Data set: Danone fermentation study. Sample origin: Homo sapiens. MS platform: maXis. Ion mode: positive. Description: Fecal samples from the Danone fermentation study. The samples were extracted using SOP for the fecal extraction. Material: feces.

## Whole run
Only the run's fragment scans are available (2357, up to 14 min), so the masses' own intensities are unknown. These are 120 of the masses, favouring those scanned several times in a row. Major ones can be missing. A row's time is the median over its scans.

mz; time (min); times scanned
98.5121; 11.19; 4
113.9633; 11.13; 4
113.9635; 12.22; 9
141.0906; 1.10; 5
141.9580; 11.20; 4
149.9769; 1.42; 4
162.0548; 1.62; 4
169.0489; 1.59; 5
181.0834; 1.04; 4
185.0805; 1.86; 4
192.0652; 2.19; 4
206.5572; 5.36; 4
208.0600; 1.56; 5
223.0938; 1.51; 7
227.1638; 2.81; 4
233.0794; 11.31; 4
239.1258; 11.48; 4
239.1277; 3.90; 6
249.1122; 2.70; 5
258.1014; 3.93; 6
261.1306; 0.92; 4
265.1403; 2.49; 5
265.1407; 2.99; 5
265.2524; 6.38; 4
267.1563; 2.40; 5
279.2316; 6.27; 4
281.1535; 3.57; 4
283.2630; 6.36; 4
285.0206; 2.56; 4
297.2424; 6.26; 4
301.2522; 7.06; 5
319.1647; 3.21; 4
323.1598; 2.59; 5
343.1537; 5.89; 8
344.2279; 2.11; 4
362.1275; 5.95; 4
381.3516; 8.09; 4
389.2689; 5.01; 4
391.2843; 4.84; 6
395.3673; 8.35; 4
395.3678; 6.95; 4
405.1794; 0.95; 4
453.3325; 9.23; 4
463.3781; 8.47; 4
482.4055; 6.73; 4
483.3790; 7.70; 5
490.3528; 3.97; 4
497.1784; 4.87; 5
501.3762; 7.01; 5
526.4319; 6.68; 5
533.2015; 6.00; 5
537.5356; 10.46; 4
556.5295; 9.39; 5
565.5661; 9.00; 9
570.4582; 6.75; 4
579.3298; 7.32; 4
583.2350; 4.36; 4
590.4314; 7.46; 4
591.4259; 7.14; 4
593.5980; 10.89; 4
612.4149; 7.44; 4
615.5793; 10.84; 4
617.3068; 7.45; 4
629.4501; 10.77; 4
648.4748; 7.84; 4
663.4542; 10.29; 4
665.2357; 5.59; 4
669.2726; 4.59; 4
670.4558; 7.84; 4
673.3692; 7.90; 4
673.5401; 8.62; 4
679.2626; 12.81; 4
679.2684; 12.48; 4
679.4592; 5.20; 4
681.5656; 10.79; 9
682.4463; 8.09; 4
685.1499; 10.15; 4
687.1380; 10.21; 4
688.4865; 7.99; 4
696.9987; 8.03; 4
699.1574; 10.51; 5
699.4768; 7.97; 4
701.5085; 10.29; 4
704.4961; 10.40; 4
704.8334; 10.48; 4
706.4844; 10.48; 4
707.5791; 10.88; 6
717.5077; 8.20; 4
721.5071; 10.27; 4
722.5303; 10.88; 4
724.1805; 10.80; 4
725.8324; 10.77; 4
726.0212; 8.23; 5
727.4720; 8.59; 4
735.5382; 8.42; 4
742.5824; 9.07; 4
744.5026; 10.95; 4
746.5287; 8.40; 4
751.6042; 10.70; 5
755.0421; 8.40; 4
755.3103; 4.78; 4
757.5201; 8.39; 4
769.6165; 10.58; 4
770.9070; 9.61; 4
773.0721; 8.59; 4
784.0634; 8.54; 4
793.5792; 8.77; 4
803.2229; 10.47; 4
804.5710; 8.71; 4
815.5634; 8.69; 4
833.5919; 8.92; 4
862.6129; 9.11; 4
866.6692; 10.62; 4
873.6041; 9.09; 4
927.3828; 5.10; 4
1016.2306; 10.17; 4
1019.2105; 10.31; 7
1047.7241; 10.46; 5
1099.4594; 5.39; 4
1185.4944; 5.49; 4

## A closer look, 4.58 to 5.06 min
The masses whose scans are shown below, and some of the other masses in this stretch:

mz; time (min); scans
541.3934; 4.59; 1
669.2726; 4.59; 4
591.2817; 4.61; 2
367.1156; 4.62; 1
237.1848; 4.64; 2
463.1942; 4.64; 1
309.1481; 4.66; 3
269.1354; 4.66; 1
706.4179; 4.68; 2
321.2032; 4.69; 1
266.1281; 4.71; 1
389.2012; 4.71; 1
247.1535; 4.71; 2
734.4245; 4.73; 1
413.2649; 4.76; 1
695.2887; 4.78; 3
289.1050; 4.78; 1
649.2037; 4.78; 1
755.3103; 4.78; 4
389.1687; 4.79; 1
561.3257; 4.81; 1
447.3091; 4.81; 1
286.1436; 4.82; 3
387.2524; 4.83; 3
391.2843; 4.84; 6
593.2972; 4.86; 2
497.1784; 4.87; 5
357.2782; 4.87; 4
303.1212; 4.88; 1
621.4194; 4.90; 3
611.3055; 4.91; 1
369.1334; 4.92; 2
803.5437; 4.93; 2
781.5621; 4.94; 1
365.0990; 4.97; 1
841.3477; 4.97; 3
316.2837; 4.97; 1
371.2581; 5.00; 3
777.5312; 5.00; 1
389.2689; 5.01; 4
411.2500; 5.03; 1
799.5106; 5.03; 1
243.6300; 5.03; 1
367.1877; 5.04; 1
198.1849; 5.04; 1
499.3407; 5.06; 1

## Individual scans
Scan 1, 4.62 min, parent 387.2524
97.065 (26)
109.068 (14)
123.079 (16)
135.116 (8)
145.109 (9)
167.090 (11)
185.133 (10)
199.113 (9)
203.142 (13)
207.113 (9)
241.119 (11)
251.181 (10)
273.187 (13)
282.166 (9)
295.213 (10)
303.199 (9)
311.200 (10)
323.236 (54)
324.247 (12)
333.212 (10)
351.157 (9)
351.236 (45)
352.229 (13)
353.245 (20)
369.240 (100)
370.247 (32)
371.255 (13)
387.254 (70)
Precursor loses H2O to 369.240, CH2O2 + H2O to 323.236. Fragments with one fitting formula: 135.116 C10H15+, 97.065 C6H9O+.

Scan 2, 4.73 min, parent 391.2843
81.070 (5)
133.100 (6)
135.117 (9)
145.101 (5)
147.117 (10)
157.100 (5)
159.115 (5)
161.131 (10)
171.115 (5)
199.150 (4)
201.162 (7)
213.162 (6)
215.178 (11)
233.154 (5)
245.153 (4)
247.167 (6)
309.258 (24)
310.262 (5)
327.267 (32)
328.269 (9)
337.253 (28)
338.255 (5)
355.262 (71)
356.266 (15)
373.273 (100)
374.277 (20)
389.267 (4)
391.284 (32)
Tentatively 12-Ketolithocholic acid, CC(CCC(=O)O)C1CCC2C3CCC4CC(O)CCC4(C)C3CC(=O)C12C (C24H38O4, [M+H]+). Estimated probability 0.59. Likely class: Steroids and steroid derivatives.
Possible structures for C24H38O4 [M+H]+ (probability):
  12-Ketolithocholic acid, CC(CCC(=O)O)C1CCC2C3CCC4CC(O)CCC4(C)C3CC(=O)C12C, p=0.59
  CC(CCC(=O)O)C1CCC2C3CCC4CCCCC4(C)C3C(=O)C(O)C12C, p=0.07
  3beta-Hydroxy-11-oxo-5beta-cholan-24-oic Acid, CC(CCC(=O)O)C1CCC2C3CCC4CC(O)CCC4(C)C3C(=O)CC12C, p=0.04
  3a,7k-chenodeoxy-cholic-acid, CC(CCC(=O)O)C1CCC2C3C(=O)CC4CC(O)CCC4(C)C3CCC12C, p=0.04
  7beta-Hydroxy-12-oxo-5beta-cholan-24-oic Acid, CC(CCC(=O)O)C1CCC2C3C(O)CC4CCCCC4(C)C3CC(=O)C12C, p=0.04
  something else, p=0.22
Peak formulas, by exact mass:
  391.284 precursor
  373.273 C24H37O3+ (H2O lost)
  355.262 C24H35O2+ (2 H2O lost)
  337.253 C24H33O+ (3 H2O lost)
  327.267 C23H35O+ (CH2O2 + H2O lost)
  309.258 C23H33+
  245.153 C16H21O2+
  233.154 C15H21O2+
  215.178 C16H23+
  201.162 C15H21+
  161.131 C12H17+
  157.100 C12H13+
  147.117 C11H15+
  145.101 C11H13+
  135.117 C10H15+
  81.070 C6H9+

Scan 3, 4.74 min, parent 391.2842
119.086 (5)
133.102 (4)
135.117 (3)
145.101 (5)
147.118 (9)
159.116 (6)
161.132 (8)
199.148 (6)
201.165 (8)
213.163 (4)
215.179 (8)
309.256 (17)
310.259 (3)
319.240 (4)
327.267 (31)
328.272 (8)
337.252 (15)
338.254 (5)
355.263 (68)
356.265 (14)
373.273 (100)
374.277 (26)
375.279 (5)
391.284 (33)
Tentatively 12-Ketolithocholic acid, CC(CCC(=O)O)C1CCC2C3CCC4CC(O)CCC4(C)C3CC(=O)C12C (C24H38O4, [M+H]+). Estimated probability 0.59. Likely class: Steroids and steroid derivatives.
Possible structures for C24H38O4 [M+H]+ (probability):
  12-Ketolithocholic acid, CC(CCC(=O)O)C1CCC2C3CCC4CC(O)CCC4(C)C3CC(=O)C12C, p=0.59
  CC(CCC(=O)O)C1CCC2C3CCC4CCCCC4(C)C3C(=O)C(O)C12C, p=0.07
  3beta-Hydroxy-11-oxo-5beta-cholan-24-oic Acid, CC(CCC(=O)O)C1CCC2C3CCC4CC(O)CCC4(C)C3C(=O)CC12C, p=0.04
  3a,7k-chenodeoxy-cholic-acid, CC(CCC(=O)O)C1CCC2C3C(=O)CC4CC(O)CCC4(C)C3CCC12C, p=0.04
  7beta-Hydroxy-12-oxo-5beta-cholan-24-oic Acid, CC(CCC(=O)O)C1CCC2C3C(O)CC4CCCCC4(C)C3CC(=O)C12C, p=0.04
  something else, p=0.22
Peak formulas, by exact mass:
  391.284 precursor
  373.273 C24H37O3+ (H2O lost)
  355.263 C24H35O2+ (2 H2O lost)
  337.252 C24H33O+ (3 H2O lost)
  327.267 C23H35O+ (CH2O2 + H2O lost)
  309.256 C23H33+
  215.179 C16H23+
  213.163 C16H21+
  199.148 C15H19+
  161.132 C12H17+
  159.116 C12H15+
  145.101 C11H13+
  119.086 C9H11+

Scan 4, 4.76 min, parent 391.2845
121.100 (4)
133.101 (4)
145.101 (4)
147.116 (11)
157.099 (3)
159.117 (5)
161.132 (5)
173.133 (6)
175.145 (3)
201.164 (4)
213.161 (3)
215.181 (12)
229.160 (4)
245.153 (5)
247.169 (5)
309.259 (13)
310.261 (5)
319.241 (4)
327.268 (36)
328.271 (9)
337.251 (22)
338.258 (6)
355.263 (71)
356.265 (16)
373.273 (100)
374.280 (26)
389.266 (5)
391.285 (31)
Tentatively 12-Ketolithocholic acid, CC(CCC(=O)O)C1CCC2C3CCC4CC(O)CCC4(C)C3CC(=O)C12C (C24H38O4, [M+H]+). Estimated probability 0.59. Likely class: Steroids and steroid derivatives.
Possible structures for C24H38O4 [M+H]+ (probability):
  12-Ketolithocholic acid, CC(CCC(=O)O)C1CCC2C3CCC4CC(O)CCC4(C)C3CC(=O)C12C, p=0.59
  CC(CCC(=O)O)C1CCC2C3CCC4CCCCC4(C)C3C(=O)C(O)C12C, p=0.07
  3beta-Hydroxy-11-oxo-5beta-cholan-24-oic Acid, CC(CCC(=O)O)C1CCC2C3CCC4CC(O)CCC4(C)C3C(=O)CC12C, p=0.04
  3a,7k-chenodeoxy-cholic-acid, CC(CCC(=O)O)C1CCC2C3C(=O)CC4CC(O)CCC4(C)C3CCC12C, p=0.04
  7beta-Hydroxy-12-oxo-5beta-cholan-24-oic Acid, CC(CCC(=O)O)C1CCC2C3C(O)CC4CCCCC4(C)C3CC(=O)C12C, p=0.04
  something else, p=0.22
Peak formulas, by exact mass:
  391.285 precursor
  374.280 C24H38O3+•
  373.273 C24H37O3+ (H2O lost)
  355.263 C24H35O2+ (2 H2O lost)
  337.251 C24H33O+ (3 H2O lost)
  327.268 C23H35O+ (CH2O2 + H2O lost)
  247.169 C16H23O2+
  245.153 C16H21O2+
  173.133 C13H17+
  161.132 C12H17+
  159.117 C12H15+
  147.116 C11H15+

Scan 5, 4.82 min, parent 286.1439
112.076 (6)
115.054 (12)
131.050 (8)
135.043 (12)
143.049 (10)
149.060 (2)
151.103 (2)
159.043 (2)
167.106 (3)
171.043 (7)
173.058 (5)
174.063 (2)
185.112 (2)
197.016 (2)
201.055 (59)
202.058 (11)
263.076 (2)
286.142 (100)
The ion is C17H20NO3+. This scan alone may not settle the call.

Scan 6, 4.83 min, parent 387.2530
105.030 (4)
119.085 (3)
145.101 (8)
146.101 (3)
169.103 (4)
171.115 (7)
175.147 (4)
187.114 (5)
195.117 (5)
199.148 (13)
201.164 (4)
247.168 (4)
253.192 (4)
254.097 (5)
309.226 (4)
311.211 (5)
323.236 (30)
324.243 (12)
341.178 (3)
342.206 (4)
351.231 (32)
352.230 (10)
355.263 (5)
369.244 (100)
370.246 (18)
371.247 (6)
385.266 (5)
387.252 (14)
The ion is C24H35O4+. This scan alone may not settle the call.

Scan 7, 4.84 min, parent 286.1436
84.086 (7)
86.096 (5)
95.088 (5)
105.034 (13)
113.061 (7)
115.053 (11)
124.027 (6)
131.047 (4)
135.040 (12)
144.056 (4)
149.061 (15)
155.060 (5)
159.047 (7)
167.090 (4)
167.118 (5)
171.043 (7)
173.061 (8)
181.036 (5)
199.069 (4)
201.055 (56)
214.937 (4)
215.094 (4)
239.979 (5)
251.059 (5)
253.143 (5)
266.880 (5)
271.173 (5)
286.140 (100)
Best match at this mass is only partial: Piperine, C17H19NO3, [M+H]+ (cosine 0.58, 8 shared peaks). Fragments with one fitting formula: 167.118 C9H15N2O+, 115.053 C9H7+, 86.096 C5H12N+.

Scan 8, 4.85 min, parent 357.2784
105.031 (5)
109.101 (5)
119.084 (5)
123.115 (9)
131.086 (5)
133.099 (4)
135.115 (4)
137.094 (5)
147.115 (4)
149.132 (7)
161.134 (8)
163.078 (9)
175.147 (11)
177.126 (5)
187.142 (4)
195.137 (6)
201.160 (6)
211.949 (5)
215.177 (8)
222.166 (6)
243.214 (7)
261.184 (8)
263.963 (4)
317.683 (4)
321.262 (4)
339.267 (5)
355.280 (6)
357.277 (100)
The ion is C24H37O2+.

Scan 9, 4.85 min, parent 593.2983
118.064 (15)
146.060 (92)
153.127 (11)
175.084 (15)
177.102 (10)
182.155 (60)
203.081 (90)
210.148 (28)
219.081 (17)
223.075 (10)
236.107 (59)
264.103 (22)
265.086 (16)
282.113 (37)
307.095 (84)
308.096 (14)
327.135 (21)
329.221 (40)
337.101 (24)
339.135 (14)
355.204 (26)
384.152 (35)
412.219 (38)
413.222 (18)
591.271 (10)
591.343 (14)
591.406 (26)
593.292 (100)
Tentative composition C32H41N4O7+. Estimated probability 0.63.
Peak formulas, by exact mass:
  593.292 precursor
  412.219 C20H32N2O7+•
  384.152 C29H20O+•
  355.204 C26H27O+
  337.101 C15H17N2O7+
  329.221 C20H29N2O2+
  327.135 C18H19N2O4+
  282.113 C20H14N2+•
  265.086 C17H13O3+
  236.107 C16H14NO+
  223.075 C15H11O2+
  210.148 C12H20NO2+
  203.081 C11H11N2O2+
  177.102 C10H13N2O+
  153.127 C10H17O+
  146.060 C9H8NO+
  118.064 C8H8N+

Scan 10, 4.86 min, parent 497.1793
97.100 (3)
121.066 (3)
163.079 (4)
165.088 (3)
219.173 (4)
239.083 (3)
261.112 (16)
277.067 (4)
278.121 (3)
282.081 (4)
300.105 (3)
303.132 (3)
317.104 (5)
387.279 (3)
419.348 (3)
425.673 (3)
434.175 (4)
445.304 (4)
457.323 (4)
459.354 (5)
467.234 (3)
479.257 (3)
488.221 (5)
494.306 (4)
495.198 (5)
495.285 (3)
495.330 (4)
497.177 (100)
Tentative composition C25H30NaO9+. This scan alone may not settle the call.

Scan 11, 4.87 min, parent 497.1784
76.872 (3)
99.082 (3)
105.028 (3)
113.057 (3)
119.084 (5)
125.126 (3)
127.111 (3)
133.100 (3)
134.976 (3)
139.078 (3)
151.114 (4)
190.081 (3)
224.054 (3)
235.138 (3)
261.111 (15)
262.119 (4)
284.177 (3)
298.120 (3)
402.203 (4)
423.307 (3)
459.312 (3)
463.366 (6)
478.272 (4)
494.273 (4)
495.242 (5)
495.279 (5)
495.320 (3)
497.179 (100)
Tentative composition C25H30NaO9+. This scan alone may not settle the call.

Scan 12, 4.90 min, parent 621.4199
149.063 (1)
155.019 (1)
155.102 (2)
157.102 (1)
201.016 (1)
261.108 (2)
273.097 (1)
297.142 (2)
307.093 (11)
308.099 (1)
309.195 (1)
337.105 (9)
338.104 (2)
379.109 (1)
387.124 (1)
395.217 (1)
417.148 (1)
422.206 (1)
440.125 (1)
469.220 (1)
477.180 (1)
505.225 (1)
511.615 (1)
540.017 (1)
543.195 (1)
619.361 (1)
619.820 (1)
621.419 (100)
Tentative composition C30H62NaO11+. This ion alone may not settle the call.

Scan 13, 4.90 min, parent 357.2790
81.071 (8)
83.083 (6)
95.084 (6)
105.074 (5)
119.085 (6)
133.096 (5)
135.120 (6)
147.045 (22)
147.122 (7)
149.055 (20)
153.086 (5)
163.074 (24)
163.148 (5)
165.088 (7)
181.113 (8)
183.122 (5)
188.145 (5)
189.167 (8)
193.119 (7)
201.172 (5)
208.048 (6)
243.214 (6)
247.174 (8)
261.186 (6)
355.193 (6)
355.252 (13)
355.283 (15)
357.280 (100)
The ion is C24H37O2+. This scan alone may not settle the call.

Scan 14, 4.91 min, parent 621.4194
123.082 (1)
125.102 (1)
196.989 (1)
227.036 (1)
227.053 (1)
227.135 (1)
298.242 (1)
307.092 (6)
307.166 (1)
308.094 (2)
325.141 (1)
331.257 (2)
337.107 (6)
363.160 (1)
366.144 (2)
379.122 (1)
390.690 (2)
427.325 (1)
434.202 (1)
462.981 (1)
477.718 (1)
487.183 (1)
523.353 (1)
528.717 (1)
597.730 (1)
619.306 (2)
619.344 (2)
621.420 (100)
Tentative composition C30H62NaO11+. This ion alone may not settle the call.

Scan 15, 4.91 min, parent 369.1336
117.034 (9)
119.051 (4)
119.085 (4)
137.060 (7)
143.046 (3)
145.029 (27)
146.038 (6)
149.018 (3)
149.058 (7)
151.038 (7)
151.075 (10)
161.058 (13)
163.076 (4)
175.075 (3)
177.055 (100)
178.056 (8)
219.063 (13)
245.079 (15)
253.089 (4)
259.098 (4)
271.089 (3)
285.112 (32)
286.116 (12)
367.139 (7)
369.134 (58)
The ion is C21H21O6+. This scan alone may not settle the call.

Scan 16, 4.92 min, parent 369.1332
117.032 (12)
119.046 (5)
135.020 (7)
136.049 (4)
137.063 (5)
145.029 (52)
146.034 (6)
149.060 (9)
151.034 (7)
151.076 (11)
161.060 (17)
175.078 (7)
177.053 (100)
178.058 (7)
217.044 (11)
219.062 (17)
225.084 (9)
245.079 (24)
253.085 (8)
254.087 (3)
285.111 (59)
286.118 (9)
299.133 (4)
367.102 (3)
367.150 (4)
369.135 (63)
Level 3: C21H20O6 | [M+H]+ | curcumin or isomer | COc1cc(C=CC(=O)CC(=O)C=Cc2ccc(O)c(OC)c2)ccc1O The isomer COc1ccc(C=CC(=O)CC(=O)C=Cc2cccc(O)c2OC)cc1O fits about as well. Belongs to Phenylpropanoids and polyketides / Diarylheptanoids.
Peak formulas, by exact mass:
  369.135 precursor
  285.111 C17H17O4+ (C4H4O2 lost)
  253.085 C16H13O3+
  245.079 C14H13O4+
  177.053 C10H9O3+
  161.060 C10H9O2+
  151.076 C9H11O2+
  149.060 C9H9O2+
  145.029 C9H5O2+
  117.032 C8H5O+

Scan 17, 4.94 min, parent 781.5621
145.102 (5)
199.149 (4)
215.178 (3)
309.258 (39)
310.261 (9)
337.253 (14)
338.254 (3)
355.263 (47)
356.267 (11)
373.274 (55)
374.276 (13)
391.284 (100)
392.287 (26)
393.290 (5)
The ion is C48H77O8+. Estimated probability 1.00. Likely class: Steroids and steroid derivatives.
Peak formulas, by exact mass:
  391.284 C24H39O4+
  373.274 C24H37O3+
  355.263 C24H35O2+
  337.253 C24H33O+
  309.258 C23H33+
  145.102 C11H13+

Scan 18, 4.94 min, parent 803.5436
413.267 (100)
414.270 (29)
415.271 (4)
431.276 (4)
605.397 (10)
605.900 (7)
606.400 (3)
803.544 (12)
The ion is C48H76NaO8+. Estimated probability 1.00. Likely class: Steroids and steroid derivatives.
Peak formulas, by exact mass:
  803.544 precursor
  605.397 C33H58NaO8+

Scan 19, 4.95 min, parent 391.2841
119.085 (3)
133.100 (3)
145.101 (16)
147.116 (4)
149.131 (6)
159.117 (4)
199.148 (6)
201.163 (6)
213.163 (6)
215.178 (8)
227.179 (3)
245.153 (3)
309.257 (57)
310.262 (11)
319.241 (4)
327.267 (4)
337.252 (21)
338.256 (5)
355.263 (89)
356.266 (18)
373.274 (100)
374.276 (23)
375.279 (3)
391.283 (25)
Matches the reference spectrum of 12-Ketolithocholic acid. Formula C24H38O4, ion [M+H]+, structure CC(CCC(=O)O)C1CCC2C3CCC4CC(O)CCC4(C)C3CC(=O)C12C. A positional isomer or stereoisomer could give the same spectrum. Belongs to Lipids and lipid-like molecules / Steroids and steroid derivatives.
Peak formulas, by exact mass:
  391.283 precursor
  373.274 C24H37O3+ (H2O lost)
  355.263 C24H35O2+ (2 H2O lost)
  337.252 C24H33O+ (3 H2O lost)
  327.267 C23H35O+ (CH2O2 + H2O lost)
  319.241 C24H31+
  309.257 C23H33+
  245.153 C16H21O2+
  227.179 C17H23+
  215.178 C16H23+
  213.163 C16H21+
  201.163 C15H21+
  199.148 C15H19+
  149.131 C11H17+
  145.101 C11H13+

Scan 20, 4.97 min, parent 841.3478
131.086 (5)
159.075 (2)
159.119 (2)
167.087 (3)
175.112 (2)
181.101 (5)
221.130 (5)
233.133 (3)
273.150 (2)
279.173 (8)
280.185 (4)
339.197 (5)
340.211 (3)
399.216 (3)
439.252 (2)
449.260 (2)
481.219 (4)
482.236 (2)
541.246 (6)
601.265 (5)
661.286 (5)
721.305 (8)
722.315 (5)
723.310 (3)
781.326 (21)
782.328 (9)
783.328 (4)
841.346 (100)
Tentative composition C38H58NaO19+. This scan alone may not settle the call. Estimated probability 0.81.
Peak formulas, by exact mass:
  841.346 precursor
  722.315 C36H50O15+•
  601.265 C23H46NaO16+
  481.219 C26H34NaO7+
  439.252 C20H39O10+
  399.216 C24H31O5+
  279.173 C20H23O+
  233.133 C18H17+
  181.101 C14H13+
  175.112 C12H15O+

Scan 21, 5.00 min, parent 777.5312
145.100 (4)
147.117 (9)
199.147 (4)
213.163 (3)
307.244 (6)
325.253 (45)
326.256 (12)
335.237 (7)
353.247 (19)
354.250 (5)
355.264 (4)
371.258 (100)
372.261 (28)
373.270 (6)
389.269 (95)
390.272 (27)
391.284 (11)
The ion is C48H73O8+. Estimated probability 1.00. Likely class: Steroids and steroid derivatives.
Peak formulas, by exact mass:
  391.284 C24H39O4+
  389.269 C24H37O4+
  371.258 C24H35O3+
  353.247 C24H33O2+
  335.237 C24H31O+
  325.253 C23H33O+
  199.147 C15H19+
  147.117 C11H15+

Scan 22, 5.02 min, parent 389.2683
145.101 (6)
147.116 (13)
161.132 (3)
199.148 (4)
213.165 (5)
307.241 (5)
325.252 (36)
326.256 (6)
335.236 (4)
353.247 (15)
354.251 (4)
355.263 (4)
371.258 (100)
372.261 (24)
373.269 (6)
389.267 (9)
The ion is C24H37O4+. Estimated probability 1.00. Likely class: Steroids and steroid derivatives.
Peak formulas, by exact mass:
  389.267 precursor
  371.258 C24H35O3+ (H2O lost)
  353.247 C24H33O2+ (2 H2O lost)
  335.236 C24H31O+ (3 H2O lost)
  325.252 C23H33O+ (CH2O2 + H2O lost)
  307.241 C23H31+
  199.148 C15H19+
  147.116 C11H15+
  145.101 C11H13+

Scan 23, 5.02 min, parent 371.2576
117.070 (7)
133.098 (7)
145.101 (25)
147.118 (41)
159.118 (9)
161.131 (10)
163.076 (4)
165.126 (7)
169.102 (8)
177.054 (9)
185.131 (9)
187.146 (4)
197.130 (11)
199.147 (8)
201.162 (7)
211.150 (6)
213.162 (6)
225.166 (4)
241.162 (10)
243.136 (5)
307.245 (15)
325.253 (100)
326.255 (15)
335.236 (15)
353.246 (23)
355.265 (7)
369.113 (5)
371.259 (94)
The ion is C24H35O3+. Estimated probability 1.00. Likely class: Steroids and steroid derivatives.
Possible structures for C24H34O3 [M+H]+ (probability):
  CC(CCC(=O)O)C1CCC2C3C=CC4C=CCCC4(C)C3CC(=O)C12C (in silico), p=0.10
  3-Oxo-5beta-chola-8(14),11-dien-24-oic Acid, CC(CCC(=O)O)C1CCC2=C3CCC4CC(=O)CCC4(C)C3C=CC21C, p=0.04
  something else, p=0.86
Peak formulas, by exact mass:
  371.259 precursor
  353.246 C24H33O2+ (H2O lost)
  335.236 C24H31O+ (2 H2O lost)
  325.253 C23H33O+ (CH2O2 lost)
  201.162 C15H21+
  199.147 C15H19+
  185.131 C14H17+
  177.054 C10H9O3+
  169.102 C13H13+
  165.126 C11H17O+
  163.076 C10H11O2+
  145.101 C11H13+
  117.070 C9H9+

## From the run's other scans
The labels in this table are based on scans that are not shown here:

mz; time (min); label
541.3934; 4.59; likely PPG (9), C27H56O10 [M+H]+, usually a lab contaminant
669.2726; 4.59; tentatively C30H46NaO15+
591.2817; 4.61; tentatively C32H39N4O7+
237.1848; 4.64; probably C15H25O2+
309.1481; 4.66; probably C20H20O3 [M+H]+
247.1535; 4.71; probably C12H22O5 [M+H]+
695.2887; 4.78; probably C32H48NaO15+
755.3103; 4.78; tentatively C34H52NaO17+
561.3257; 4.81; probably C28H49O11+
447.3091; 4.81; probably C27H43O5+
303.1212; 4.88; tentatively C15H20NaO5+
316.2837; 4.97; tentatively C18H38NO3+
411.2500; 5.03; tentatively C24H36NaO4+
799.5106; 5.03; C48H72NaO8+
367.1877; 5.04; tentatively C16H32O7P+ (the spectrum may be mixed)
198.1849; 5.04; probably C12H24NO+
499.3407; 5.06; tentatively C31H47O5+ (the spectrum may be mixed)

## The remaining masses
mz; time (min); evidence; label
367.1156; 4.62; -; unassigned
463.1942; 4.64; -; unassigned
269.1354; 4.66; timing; probably [M+Na]+ of the molecule that gives 247.1535 (C12H22O5)
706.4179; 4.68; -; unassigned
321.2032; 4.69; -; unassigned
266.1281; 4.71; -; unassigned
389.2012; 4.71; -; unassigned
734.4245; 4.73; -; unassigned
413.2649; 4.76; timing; probably [M+Na]+ of the molecule that gives 391.2843 (putatively 12-Ketolithocholic acid)
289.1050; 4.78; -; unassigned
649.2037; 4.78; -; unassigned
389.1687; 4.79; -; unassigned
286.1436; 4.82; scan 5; probably C17H20NO3+
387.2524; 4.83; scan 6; probably C24H35O4+
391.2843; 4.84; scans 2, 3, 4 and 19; putatively 12-Ketolithocholic acid, C24H38O4 [M+H]+
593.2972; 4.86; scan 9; tentatively C32H41N4O7+
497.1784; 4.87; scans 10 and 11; tentatively C25H30NaO9+
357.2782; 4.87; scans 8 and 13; probably C24H37O2+
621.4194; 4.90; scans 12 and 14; tentatively C30H62NaO11+
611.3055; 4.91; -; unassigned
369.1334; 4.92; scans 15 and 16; tentatively curcumin or an isomer, C21H20O6 [M+H]+
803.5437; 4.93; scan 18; C48H76NaO8+
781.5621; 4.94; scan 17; C48H77O8+
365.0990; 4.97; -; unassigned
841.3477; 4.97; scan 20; tentatively C38H58NaO19+
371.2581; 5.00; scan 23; C24H35O3+
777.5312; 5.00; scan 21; C48H73O8+
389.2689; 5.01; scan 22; C24H37O4+
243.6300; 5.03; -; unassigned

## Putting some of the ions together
- At 4.71 min, 2 masses probably come from one molecule, C12H22O5: 247.1535 [M+H]+ and 269.1354 [M+Na]+.
- At 4.84 min, 2 masses probably come from one molecule, putatively 12-Ketolithocholic acid (C24H38O4): 391.2843 [M+H]+ and 413.2649 [M+Na]+.